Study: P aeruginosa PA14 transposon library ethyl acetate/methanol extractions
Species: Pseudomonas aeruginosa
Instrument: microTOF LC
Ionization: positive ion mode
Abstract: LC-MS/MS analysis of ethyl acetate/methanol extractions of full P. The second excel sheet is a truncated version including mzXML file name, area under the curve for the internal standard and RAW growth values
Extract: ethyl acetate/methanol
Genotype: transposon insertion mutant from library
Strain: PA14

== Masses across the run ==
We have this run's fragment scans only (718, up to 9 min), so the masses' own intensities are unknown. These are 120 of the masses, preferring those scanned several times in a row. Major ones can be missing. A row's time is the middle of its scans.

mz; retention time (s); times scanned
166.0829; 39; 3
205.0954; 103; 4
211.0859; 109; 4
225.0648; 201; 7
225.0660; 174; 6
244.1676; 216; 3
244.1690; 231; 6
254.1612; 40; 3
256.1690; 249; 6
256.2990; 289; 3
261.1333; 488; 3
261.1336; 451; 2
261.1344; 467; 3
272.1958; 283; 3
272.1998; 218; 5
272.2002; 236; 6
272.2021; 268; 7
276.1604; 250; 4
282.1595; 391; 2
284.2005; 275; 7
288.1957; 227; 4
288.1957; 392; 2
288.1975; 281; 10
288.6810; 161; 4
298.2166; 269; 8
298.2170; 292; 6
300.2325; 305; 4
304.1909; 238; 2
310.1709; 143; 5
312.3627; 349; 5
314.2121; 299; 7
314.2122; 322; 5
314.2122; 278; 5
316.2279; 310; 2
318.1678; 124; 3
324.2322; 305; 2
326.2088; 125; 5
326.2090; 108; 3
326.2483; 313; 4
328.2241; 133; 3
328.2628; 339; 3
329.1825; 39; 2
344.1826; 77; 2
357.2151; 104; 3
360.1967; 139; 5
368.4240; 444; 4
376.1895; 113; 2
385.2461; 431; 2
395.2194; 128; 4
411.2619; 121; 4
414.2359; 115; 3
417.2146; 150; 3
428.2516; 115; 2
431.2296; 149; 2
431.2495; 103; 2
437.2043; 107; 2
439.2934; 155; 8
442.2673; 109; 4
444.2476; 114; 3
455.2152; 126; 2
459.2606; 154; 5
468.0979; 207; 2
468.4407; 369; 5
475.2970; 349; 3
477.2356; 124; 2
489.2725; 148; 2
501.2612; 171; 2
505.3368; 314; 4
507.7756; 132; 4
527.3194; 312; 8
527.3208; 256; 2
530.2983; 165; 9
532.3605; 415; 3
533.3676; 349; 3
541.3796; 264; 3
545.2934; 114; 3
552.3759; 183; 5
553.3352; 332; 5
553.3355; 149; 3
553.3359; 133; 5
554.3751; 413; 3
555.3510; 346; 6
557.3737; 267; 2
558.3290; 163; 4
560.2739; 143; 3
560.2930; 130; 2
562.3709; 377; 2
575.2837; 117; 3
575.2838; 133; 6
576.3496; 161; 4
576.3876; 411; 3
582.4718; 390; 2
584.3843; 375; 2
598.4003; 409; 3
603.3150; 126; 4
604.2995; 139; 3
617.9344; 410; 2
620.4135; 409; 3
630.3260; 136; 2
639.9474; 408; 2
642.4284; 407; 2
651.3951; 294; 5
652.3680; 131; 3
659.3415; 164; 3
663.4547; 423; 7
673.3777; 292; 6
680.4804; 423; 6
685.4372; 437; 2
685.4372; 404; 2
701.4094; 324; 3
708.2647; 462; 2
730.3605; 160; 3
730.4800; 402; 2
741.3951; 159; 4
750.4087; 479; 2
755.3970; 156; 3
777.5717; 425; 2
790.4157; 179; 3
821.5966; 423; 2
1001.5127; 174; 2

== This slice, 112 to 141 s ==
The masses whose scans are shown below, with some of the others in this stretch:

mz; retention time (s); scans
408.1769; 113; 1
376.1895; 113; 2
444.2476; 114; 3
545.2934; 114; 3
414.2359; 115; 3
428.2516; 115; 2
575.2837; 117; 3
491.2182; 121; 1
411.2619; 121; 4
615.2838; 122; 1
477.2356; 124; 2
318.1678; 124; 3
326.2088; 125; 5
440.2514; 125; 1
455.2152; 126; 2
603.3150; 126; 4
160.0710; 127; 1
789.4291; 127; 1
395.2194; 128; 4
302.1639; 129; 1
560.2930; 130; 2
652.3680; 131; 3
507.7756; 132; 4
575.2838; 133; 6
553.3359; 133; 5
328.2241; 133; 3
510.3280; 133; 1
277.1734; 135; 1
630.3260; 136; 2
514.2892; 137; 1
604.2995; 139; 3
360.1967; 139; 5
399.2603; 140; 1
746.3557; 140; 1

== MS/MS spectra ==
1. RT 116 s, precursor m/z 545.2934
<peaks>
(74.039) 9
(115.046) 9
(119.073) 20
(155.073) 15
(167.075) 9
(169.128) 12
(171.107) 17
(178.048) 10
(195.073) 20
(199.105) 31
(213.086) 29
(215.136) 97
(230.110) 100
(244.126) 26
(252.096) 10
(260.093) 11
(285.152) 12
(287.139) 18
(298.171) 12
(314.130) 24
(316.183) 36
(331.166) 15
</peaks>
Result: Best ion formula, uncertain: C23H41N6O9+. A better scan would help confirm this. Estimated probability 0.74.
Peak formulas, by exact mass:
m/z 195.073 C4H11N4O5+
m/z 199.105 C4H15N4O5+
m/z 287.139 C16H19N2O3+
m/z 298.171 C9H24N5O6+
m/z 314.130 C8H20N5O8+
Ranked candidates for C23H40N6O9 [M+H]+:
CC(C)C(NC(=O)C1CCCN1C(=O)C(NC(=O)C(CCC(N)=O)NC(=O)C(N)C(C)O)C(C)O)C(=O)O (in silico) 0.10
not listed 0.90

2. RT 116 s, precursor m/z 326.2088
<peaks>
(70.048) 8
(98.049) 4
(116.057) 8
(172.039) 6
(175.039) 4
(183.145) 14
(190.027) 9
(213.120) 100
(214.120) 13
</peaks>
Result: Best ion formula, uncertain: C16H28N3O4+. A better scan would help confirm this. Some main peaks are unassigned, so the spectrum may be mixed.

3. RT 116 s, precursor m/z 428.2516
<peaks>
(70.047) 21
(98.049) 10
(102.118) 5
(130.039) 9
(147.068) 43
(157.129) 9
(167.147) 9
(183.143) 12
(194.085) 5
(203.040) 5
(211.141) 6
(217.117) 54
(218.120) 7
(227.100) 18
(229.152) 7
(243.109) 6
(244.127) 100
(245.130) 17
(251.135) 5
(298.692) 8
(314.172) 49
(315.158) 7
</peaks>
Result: Likely formula C19H33N5O6 ([M+H]+, ion C19H34N5O6+). A better scan would help confirm this. Estimated probability 0.90.
Peak formulas, by exact mass:
m/z 130.039 C7H4N3+
m/z 203.040 C5H7N4O5+
m/z 211.141 C6H19N4O4+
m/z 217.117 C9H17N2O4+
m/z 227.100 C5H15N4O6+
m/z 229.152 C11H21N2O3+
m/z 243.109 C9H15N4O4+
m/z 251.135 C8H19N4O5+
m/z 314.172 C14H24N3O5+
Ranked candidates for C19H33N5O6 [M+H]+:
CCC(C)C(NC(=O)C(C)N)C(=O)N1CCCC1C(=O)NC(CCC(N)=O)C(=O)O (in silico) 0.12
CC(C)CC(NC(=O)C(C)N)C(=O)N1CCCC1C(=O)NC(CCC(N)=O)C(=O)O (in silico) 0.08
not listed 0.80

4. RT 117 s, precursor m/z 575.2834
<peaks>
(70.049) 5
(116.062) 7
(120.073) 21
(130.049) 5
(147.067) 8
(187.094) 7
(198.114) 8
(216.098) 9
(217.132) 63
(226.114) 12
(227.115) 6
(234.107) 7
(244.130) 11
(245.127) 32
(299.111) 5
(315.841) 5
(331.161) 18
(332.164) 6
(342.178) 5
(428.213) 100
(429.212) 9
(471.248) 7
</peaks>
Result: [M+H]+ of C27H38N6O8; a weak lead is NC(=O)CCC(NC(=O)C1CCCN1C(=O)C1CCCN1C(=O)C(N)Cc1ccccc1)C(=O)NC(CO)C(=O)O or something close to it. Estimated probability 0.70.
Peak formulas, by exact mass:
m/z 130.049 C5H8NO3+
m/z 147.067 C7H7N4+
m/z 198.114 C10H16NO3+
m/z 216.098 C8H14N3O4+
m/z 226.114 C5H16N5O5+
m/z 234.107 C8H16N3O5+
m/z 244.130 C10H18N3O4+

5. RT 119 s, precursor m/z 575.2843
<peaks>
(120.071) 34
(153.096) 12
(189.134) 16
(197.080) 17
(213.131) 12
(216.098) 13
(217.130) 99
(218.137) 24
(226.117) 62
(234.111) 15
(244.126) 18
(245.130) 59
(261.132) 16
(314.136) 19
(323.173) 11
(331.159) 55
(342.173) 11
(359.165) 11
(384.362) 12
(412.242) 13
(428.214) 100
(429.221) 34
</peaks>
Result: [M+H]+ of C27H38N6O8; a weak lead is NC(=O)CCC(NC(=O)C1CCCN1C(=O)C1CCCN1C(=O)C(N)Cc1ccccc1)C(=O)NC(CO)C(=O)O or something close to it. A better scan would help confirm this. Estimated probability 0.66.
Peak formulas, by exact mass:
m/z 189.134 C7H17N4O2+
m/z 216.098 C8H14N3O4+
m/z 217.130 C8H17N4O3+
m/z 234.111 C13H16NO3+

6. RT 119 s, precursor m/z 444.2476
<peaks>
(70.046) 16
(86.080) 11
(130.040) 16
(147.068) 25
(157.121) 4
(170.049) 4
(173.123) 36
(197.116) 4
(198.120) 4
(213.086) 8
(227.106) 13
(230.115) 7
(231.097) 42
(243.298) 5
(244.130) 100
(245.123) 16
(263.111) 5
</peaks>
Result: Likely formula C19H33N5O7 ([M+H]+, ion C19H34N5O7+). A better scan would help confirm this. Estimated probability 0.89.
Peak formulas, by exact mass:
m/z 130.040 C7H4N3+
m/z 197.116 C11H17O3+
m/z 213.086 C9H13N2O4+
m/z 227.106 C15H15O2+
m/z 231.097 C9H15N2O5+
m/z 244.130 C10H18N3O4+
m/z 245.123 C9H17N4O4+
m/z 263.111 C11H19O7+
Ranked candidates for C19H33N5O7 [M+H]+:
CC(C)C(NC(=O)C(N)C(C)O)C(=O)N1CCCC1C(=O)NC(CCC(N)=O)C(=O)O (in silico) 0.06
CCC(C)C(NC(=O)C(N)CO)C(=O)N1CCCC1C(=O)NC(CCC(N)=O)C(=O)O (in silico) 0.04
not listed 0.90

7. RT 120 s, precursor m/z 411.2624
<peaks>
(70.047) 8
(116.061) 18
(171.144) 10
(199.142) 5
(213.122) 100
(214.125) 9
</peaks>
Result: [M+H]+ of C20H34N4O5; probably CC(C)C(N)C(=O)NC(C(=O)N1CCCC1C(=O)N1CCCC1C(=O)O)C(C)C or a near isomer. Estimated probability 0.76.
Peak formulas, by exact mass:
m/z 199.142 C10H19N2O2+

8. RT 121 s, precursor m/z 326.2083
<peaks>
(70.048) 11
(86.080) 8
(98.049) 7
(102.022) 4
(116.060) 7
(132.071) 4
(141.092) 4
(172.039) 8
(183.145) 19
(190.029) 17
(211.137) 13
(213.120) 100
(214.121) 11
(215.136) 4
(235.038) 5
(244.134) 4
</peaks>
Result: Best ion formula, uncertain: C16H28N3O4+. A better scan would help confirm this. Some main peaks are unassigned, so the spectrum may be mixed.

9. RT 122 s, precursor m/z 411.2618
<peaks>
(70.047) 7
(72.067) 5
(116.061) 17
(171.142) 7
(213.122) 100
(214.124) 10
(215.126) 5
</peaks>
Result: [M+H]+ of C20H34N4O5; a weak lead is CC(C)C(N)C(=O)NC(C(=O)N1CCCC1C(=O)N1CCCC1C(=O)O)C(C)C or something close to it. A better scan would help confirm this. Estimated probability 0.61.
Peak formulas, by exact mass:
m/z 213.122 C10H17N2O3+

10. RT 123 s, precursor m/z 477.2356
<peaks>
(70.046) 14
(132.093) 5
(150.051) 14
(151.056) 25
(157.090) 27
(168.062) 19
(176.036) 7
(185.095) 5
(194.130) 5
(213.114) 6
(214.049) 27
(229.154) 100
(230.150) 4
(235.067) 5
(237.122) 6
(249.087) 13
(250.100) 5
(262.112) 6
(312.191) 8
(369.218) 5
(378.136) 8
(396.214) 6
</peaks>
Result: Likely formula C20H36N4O7S ([M+H]+, ion C20H37N4O7S+). A better scan would help confirm this. Estimated probability 0.79.
Peak formulas, by exact mass:
m/z 150.051 C3H8N3O4+
m/z 168.062 C3H10N3O5+
m/z 185.095 C13H13O+
m/z 194.130 C10H16N3O+
m/z 229.154 C11H21N2O3+
m/z 230.150 C10H20N3O3+
m/z 262.112 C11H20NO4S+
m/z 312.191 C15H26N3O4+
Ranked candidates for C20H36N4O7S [M+H]+:
CCC(C)C(NC(=O)C1CCCN1C(=O)C(CCS(C)=O)NC(=O)C(N)C(C)O)C(=O)O (in silico) 0.07
CC(C)CC(NC(=O)C1CCCN1C(=O)C(CCS(C)=O)NC(=O)C(N)C(C)O)C(=O)O (in silico) 0.03
not listed 0.90

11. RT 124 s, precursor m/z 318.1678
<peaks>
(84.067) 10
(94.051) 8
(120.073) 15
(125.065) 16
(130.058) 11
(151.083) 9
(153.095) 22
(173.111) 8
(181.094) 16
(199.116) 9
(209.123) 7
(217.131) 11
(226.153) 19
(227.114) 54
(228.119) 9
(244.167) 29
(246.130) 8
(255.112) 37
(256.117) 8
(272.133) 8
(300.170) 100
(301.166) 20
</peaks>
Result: Best ion formula, uncertain: C18H24NO4+. A better scan would help confirm this. Some main peaks are unassigned, so the spectrum may be mixed.

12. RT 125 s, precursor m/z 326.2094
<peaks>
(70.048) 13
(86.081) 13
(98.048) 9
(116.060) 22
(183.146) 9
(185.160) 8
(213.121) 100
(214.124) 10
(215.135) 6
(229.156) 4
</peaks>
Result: Best ion formula, uncertain: C16H28N3O4+. A better scan would help confirm this. Estimated probability 0.58.
Peak formulas, by exact mass:
m/z 213.121 C10H17N2O3+
m/z 229.156 C11H21N2O3+
Ranked candidates for C16H27N3O4 [M+H]+:
Ile-Pro-Pro, CCC(C)C(N)C(=O)N1CCCC1C(=O)N1CCCC1C(=O)O 0.23
Leu-Pro-Pro, CC(C)CC(N)C(=O)N1CCCC1C(=O)N1CCCC1C(=O)O 0.08
not listed 0.69

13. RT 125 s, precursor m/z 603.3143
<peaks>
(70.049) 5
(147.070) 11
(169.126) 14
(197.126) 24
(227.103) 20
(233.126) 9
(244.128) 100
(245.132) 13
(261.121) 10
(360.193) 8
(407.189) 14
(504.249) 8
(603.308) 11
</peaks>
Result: [M+H]+ of C29H42N6O8; probably CC(C)C(N)C(=O)N1CCCC1C(=O)NC(Cc1ccc(O)cc1)C(=O)N1CCCC1C(=O)NC(CCC(N)=O)C(=O)O or a near isomer. Estimated probability 0.74.
Peak formulas, by exact mass:
m/z 197.126 C5H17N4O4+
m/z 244.128 C10H18N3O4+
m/z 504.249 C24H34N5O7+
m/z 603.308 C29H43N6O8+ (precursor)

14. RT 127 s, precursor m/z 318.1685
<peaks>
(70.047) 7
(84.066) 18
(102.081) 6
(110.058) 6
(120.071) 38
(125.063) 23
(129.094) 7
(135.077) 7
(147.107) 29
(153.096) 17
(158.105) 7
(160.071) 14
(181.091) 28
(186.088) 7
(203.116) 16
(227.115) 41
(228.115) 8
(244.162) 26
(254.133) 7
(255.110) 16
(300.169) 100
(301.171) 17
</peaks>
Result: Best ion formula, uncertain: C18H24NO4+. A better scan would help confirm this. Some main peaks are unassigned, so the spectrum may be mixed.

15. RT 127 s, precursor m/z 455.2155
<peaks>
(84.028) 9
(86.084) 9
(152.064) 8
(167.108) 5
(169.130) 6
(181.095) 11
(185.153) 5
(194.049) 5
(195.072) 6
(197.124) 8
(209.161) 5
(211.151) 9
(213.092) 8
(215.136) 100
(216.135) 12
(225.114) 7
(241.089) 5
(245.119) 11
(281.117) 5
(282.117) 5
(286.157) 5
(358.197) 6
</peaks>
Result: The ion is C20H31N4O8+. A better scan would help confirm this. Some main peaks are unassigned, so the spectrum may be mixed.

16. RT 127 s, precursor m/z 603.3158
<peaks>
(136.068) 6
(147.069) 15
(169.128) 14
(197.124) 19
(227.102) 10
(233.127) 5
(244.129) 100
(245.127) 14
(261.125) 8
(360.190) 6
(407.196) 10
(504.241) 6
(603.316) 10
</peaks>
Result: [M+H]+ of C29H42N6O8; probably CC(C)C(N)C(=O)N1CCCC1C(=O)NC(Cc1ccc(O)cc1)C(=O)N1CCCC1C(=O)NC(CCC(N)=O)C(=O)O or a near isomer. Estimated probability 0.77.
Peak formulas, by exact mass:
m/z 197.124 C5H17N4O4+
m/z 233.127 C13H17N2O2+
m/z 244.129 C10H18N3O4+
m/z 245.127 C14H17N2O2+
m/z 504.241 C24H34N5O7+
m/z 603.316 C29H43N6O8+ (precursor)

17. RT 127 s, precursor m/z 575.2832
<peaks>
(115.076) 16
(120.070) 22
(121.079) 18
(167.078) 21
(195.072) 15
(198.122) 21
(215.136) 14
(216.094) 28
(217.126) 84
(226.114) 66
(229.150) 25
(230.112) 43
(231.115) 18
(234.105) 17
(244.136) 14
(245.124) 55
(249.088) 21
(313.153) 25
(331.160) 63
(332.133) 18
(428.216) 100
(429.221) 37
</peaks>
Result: Best ion formula, uncertain: C27H39N6O8+. A better scan would help confirm this. Estimated probability 0.70.
Peak formulas, by exact mass:
m/z 115.076 C6H11O2+
m/z 195.072 C4H11N4O5+
m/z 226.114 C5H16N5O5+
m/z 230.112 C9H16N3O4+
m/z 234.105 C15H12N3+
m/z 245.124 C9H17N4O4+
Ranked candidates for C27H38N6O8 [M+H]+:
NC(=O)CCC(NC(=O)C1CCCN1C(=O)C1CCCN1C(=O)C(N)Cc1ccccc1)C(=O)NC(CO)C(=O)O 0.25
not listed 0.75

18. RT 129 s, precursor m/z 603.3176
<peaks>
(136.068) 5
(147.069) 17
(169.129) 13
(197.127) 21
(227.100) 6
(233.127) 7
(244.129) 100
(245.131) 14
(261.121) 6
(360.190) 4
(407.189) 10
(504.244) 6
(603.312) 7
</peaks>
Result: [M+H]+ of C29H42N6O8; probably CC(C)C(N)C(=O)N1CCCC1C(=O)NC(Cc1ccc(O)cc1)C(=O)N1CCCC1C(=O)NC(CCC(N)=O)C(=O)O or a near isomer. Estimated probability 0.78. Likely class: Polypeptides.
Peak formulas, by exact mass:
m/z 233.127 C13H17N2O2+
m/z 244.129 C10H18N3O4+
m/z 504.244 C24H34N5O7+
m/z 603.312 C29H43N6O8+ (precursor)

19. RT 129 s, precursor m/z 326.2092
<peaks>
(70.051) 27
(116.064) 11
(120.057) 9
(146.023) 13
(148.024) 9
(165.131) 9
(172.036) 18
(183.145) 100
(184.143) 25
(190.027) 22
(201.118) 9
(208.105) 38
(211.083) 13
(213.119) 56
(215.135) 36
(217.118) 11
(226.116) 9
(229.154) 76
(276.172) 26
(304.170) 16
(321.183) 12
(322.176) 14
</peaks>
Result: Best ion formula, uncertain: C16H28N3O4+. A better scan would help confirm this.

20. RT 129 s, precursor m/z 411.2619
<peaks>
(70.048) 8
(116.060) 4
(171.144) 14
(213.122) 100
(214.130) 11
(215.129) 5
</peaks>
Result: [M+H]+ of C20H34N4O5; a weak lead is CC(C)C(N)C(=O)NC(C(=O)N1CCCC1C(=O)N1CCCC1C(=O)O)C(C)C or something close to it. A better scan would help confirm this. Estimated probability 0.62.
Peak formulas, by exact mass:
m/z 213.122 C10H17N2O3+

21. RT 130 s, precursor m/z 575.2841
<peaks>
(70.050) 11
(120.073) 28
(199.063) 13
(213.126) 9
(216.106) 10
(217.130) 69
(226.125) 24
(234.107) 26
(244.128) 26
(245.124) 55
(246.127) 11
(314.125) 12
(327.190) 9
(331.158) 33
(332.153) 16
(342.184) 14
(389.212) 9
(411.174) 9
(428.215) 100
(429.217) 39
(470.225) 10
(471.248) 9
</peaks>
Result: [M+H]+ of C27H38N6O8; a weak lead is NC(=O)CCC(NC(=O)C1CCCN1C(=O)C1CCCN1C(=O)C(N)Cc1ccccc1)C(=O)NC(CO)C(=O)O or something close to it. A better scan would help confirm this. Estimated probability 0.69.
Peak formulas, by exact mass:
m/z 217.130 C8H17N4O3+
m/z 226.125 C15H16NO+
m/z 234.107 C8H16N3O5+
m/z 245.124 C9H17N4O4+

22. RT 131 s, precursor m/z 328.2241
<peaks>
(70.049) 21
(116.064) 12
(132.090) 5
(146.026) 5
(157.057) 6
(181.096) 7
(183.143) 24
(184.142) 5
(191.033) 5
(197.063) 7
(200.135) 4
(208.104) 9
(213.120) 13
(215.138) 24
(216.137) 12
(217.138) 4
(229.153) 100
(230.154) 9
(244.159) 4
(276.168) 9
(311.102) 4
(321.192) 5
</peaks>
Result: Best ion formula, uncertain: C16H30N3O4+. A better scan would help confirm this. Estimated probability 0.83.
Peak formulas, by exact mass:
m/z 181.096 C9H13N2O2+
m/z 215.138 C10H19N2O3+
m/z 229.153 C11H21N2O3+
m/z 276.168 C15H22N3O2+
Ranked candidates for C16H29N3O4 [M+H]+:
CCC(C)C(NC(=O)C1CCCN1C(=O)C(N)C(C)C)C(=O)O 0.10
Diprotin B, CC(C)CC(NC(=O)C1CCCN1C(=O)C(N)C(C)C)C(=O)O 0.10
Ile-Pro-Val, CCC(C)C(N)C(=O)N1CCCC1C(=O)NC(C(=O)O)C(C)C 0.08
not listed 0.72

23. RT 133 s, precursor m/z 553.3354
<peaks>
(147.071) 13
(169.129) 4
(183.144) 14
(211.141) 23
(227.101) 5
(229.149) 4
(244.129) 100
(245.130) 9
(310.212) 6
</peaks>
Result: [M+H]+ of C26H44N6O7; a weak lead is CC(C)CC(N)C(=O)N1CCCC1C(=O)NC(C(=O)N1CCCC1C(=O)NC(CCC(N)=O)C(=O)O)C(C)C or something close to it. Estimated probability 0.52.
Peak formulas, by exact mass:
m/z 211.141 C6H19N4O4+
m/z 244.129 C10H18N3O4+
m/z 310.212 C16H28N3O3+

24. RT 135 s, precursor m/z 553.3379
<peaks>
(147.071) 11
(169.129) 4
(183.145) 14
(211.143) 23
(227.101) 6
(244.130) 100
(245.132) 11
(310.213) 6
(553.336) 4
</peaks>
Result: Best ion formula, uncertain: C26H45N6O7+. A better scan would help confirm this. Estimated probability 0.65.
Peak formulas, by exact mass:
m/z 211.143 C11H19N2O2+
m/z 244.130 C10H18N3O4+
m/z 553.336 C26H45N6O7+ (precursor)

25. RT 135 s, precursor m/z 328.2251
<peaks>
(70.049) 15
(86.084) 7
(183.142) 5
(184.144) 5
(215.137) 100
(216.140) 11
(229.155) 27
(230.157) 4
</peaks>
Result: Best ion formula, uncertain: C16H30N3O4+. A better scan would help confirm this. Estimated probability 0.64.
Peak formulas, by exact mass:
m/z 184.144 C9H18N3O+
m/z 215.137 C10H19N2O3+
m/z 229.155 C11H21N2O3+
Ranked candidates for C16H29N3O4 [M+H]+:
Ile-Pro-Val, CCC(C)C(N)C(=O)N1CCCC1C(=O)NC(C(=O)O)C(C)C 0.17
Leu-Pro-Val, CC(C)CC(N)C(=O)N1CCCC1C(=O)NC(C(=O)O)C(C)C 0.05
CCC(C)C(NC(=O)C1CCCN1C(=O)C(N)C(C)C)C(=O)O 0.03
not listed 0.75

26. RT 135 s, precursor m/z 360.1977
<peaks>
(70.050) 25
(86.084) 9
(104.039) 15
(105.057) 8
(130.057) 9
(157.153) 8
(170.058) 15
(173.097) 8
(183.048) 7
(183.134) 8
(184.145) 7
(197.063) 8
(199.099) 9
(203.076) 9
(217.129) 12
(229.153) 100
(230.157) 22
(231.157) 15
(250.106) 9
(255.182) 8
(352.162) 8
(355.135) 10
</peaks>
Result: Best ion formula, uncertain: C16H30N3O4S+. A better scan would help confirm this. Estimated probability 0.70.
Peak formulas, by exact mass:
m/z 173.097 C12H13O+
m/z 183.048 C9H11O2S+
m/z 184.145 C9H18N3O+
m/z 197.063 C10H13O2S+
m/z 229.153 C11H21N2O3+
Ranked candidates for C16H29N3O4S [M+H]+:
Met-Pro-Ile, CCC(C)C(NC(=O)C1CCCN1C(=O)C(N)CCSC)C(=O)O 0.19
CSCCC(N)C(=O)N1CCC(C(=O)NC(C(=O)O)C(C)C)CC1 0.10
Met-Pro-Leu, CSCCC(N)C(=O)N1CCCC1C(=O)NC(CC(C)C)C(=O)O 0.06
CSCCC(N)C(=O)NCC1CCC(C(=O)NC(C)C(=O)O)CC1 0.03
not listed 0.62

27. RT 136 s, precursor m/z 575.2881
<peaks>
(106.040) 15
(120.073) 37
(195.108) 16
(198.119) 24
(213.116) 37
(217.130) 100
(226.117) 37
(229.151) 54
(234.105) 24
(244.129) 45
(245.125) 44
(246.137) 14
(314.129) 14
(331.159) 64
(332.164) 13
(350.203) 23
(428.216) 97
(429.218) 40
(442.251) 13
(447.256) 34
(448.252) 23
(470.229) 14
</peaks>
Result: [M+H]+ of C27H38N6O8; a weak lead is NC(=O)CCC(NC(=O)C1CCCN1C(=O)C1CCCN1C(=O)C(N)Cc1ccccc1)C(=O)NC(CO)C(=O)O or something close to it. Estimated probability 0.69. Likely class: Polypeptides. A better scan would help confirm this.
Peak formulas, by exact mass:
m/z 106.040 C5H4N3+
m/z 195.108 C5H15N4O4+
m/z 217.130 C8H17N4O3+
m/z 234.105 C15H12N3+
m/z 244.129 C10H18N3O4+
m/z 245.125 C9H17N4O4+
m/z 246.137 C12H16N5O+
m/z 350.203 C13H28N5O6+
m/z 442.251 C21H36N3O7+
m/z 448.252 C22H34N5O5+

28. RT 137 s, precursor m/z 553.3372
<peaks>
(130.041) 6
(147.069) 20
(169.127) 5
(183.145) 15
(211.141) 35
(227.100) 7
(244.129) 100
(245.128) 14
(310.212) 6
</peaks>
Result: [M+H]+ of C26H44N6O7; a weak lead is CC(C)CC(N)C(=O)N1CCCC1C(=O)NC(C(=O)N1CCCC1C(=O)NC(CCC(N)=O)C(=O)O)C(C)C or something close to it. Estimated probability 0.51.
Peak formulas, by exact mass:
m/z 211.141 C6H19N4O4+
m/z 244.129 C10H18N3O4+
m/z 245.128 C14H17N2O2+

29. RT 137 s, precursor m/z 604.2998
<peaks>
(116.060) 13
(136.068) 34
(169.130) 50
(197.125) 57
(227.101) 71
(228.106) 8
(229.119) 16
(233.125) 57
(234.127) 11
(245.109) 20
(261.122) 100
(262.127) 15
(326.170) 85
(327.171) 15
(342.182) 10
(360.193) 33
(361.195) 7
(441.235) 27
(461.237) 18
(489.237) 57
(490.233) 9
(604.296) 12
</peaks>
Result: [M+H]+ of C29H41N5O9; probably beta-casochemotide-1, CC(C)C(NC(=O)C1CCCN1C(=O)C(N)Cc1ccc(O)cc1)C(=O)NC(CCC(=O)O)C(=O)N1CCCC1C(=O)O or a near isomer. Estimated probability 0.72.
Peak formulas, by exact mass:
m/z 197.125 C5H17N4O4+
m/z 229.119 C10H17N2O4+
m/z 233.125 C8H17N4O4+
m/z 342.182 C19H24N3O3+
m/z 461.237 C23H33N4O6+
m/z 489.237 C24H33N4O7+
m/z 604.296 C29H42N5O9+ (precursor)

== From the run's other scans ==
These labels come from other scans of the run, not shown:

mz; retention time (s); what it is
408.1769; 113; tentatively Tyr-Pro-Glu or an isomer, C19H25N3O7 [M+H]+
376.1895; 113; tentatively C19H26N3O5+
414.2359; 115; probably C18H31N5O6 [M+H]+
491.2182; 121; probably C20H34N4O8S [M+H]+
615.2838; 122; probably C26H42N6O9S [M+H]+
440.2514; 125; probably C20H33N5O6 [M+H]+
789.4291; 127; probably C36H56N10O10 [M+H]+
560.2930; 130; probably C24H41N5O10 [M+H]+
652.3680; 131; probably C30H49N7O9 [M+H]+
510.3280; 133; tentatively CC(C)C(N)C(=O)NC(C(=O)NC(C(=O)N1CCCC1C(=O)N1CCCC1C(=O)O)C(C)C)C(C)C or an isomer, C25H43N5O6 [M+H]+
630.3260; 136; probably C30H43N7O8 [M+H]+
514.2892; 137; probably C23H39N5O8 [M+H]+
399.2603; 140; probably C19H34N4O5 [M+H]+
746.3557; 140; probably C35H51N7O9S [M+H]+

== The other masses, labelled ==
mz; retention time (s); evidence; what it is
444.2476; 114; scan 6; probably C19H33N5O7 [M+H]+
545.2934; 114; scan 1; tentatively C23H41N6O9+
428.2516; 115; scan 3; probably C19H33N5O6 [M+H]+
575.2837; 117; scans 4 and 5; tentatively NC(=O)CCC(NC(=O)C1CCCN1C(=O)C1CCCN1C(=O)C(N)Cc1ccccc1)C(=O)NC(CO)C(=O)O or an isomer, C27H38N6O8 [M+H]+
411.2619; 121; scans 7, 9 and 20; likely CC(C)C(N)C(=O)NC(C(=O)N1CCCC1C(=O)N1CCCC1C(=O)O)C(C)C or an isomer, C20H34N4O5 [M+H]+
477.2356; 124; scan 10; probably C20H36N4O7S [M+H]+
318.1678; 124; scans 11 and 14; tentatively C18H24NO4+ (the spectrum may be mixed)
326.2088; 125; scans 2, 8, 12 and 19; tentatively C16H28N3O4+ (the spectrum may be mixed)
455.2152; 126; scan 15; probably C20H31N4O8+ (the spectrum may be mixed)
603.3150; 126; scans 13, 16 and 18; likely CC(C)C(N)C(=O)N1CCCC1C(=O)NC(Cc1ccc(O)cc1)C(=O)N1CCCC1C(=O)NC(CCC(N)=O)C(=O)O or an isomer, C29H42N6O8 [M+H]+
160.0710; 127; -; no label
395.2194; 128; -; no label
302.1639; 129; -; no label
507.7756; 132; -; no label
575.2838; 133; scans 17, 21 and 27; tentatively NC(=O)CCC(NC(=O)C1CCCN1C(=O)C1CCCN1C(=O)C(N)Cc1ccccc1)C(=O)NC(CO)C(=O)O or an isomer, C27H38N6O8 [M+H]+
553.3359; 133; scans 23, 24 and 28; tentatively CC(C)CC(N)C(=O)N1CCCC1C(=O)NC(C(=O)N1CCCC1C(=O)NC(CCC(N)=O)C(=O)O)C(C)C or an isomer, C26H44N6O7 [M+H]+
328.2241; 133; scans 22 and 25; tentatively C16H30N3O4+
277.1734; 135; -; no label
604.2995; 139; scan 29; likely beta-casochemotide-1 or an isomer, C29H41N5O9 [M+H]+
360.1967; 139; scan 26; tentatively C16H30N3O4S+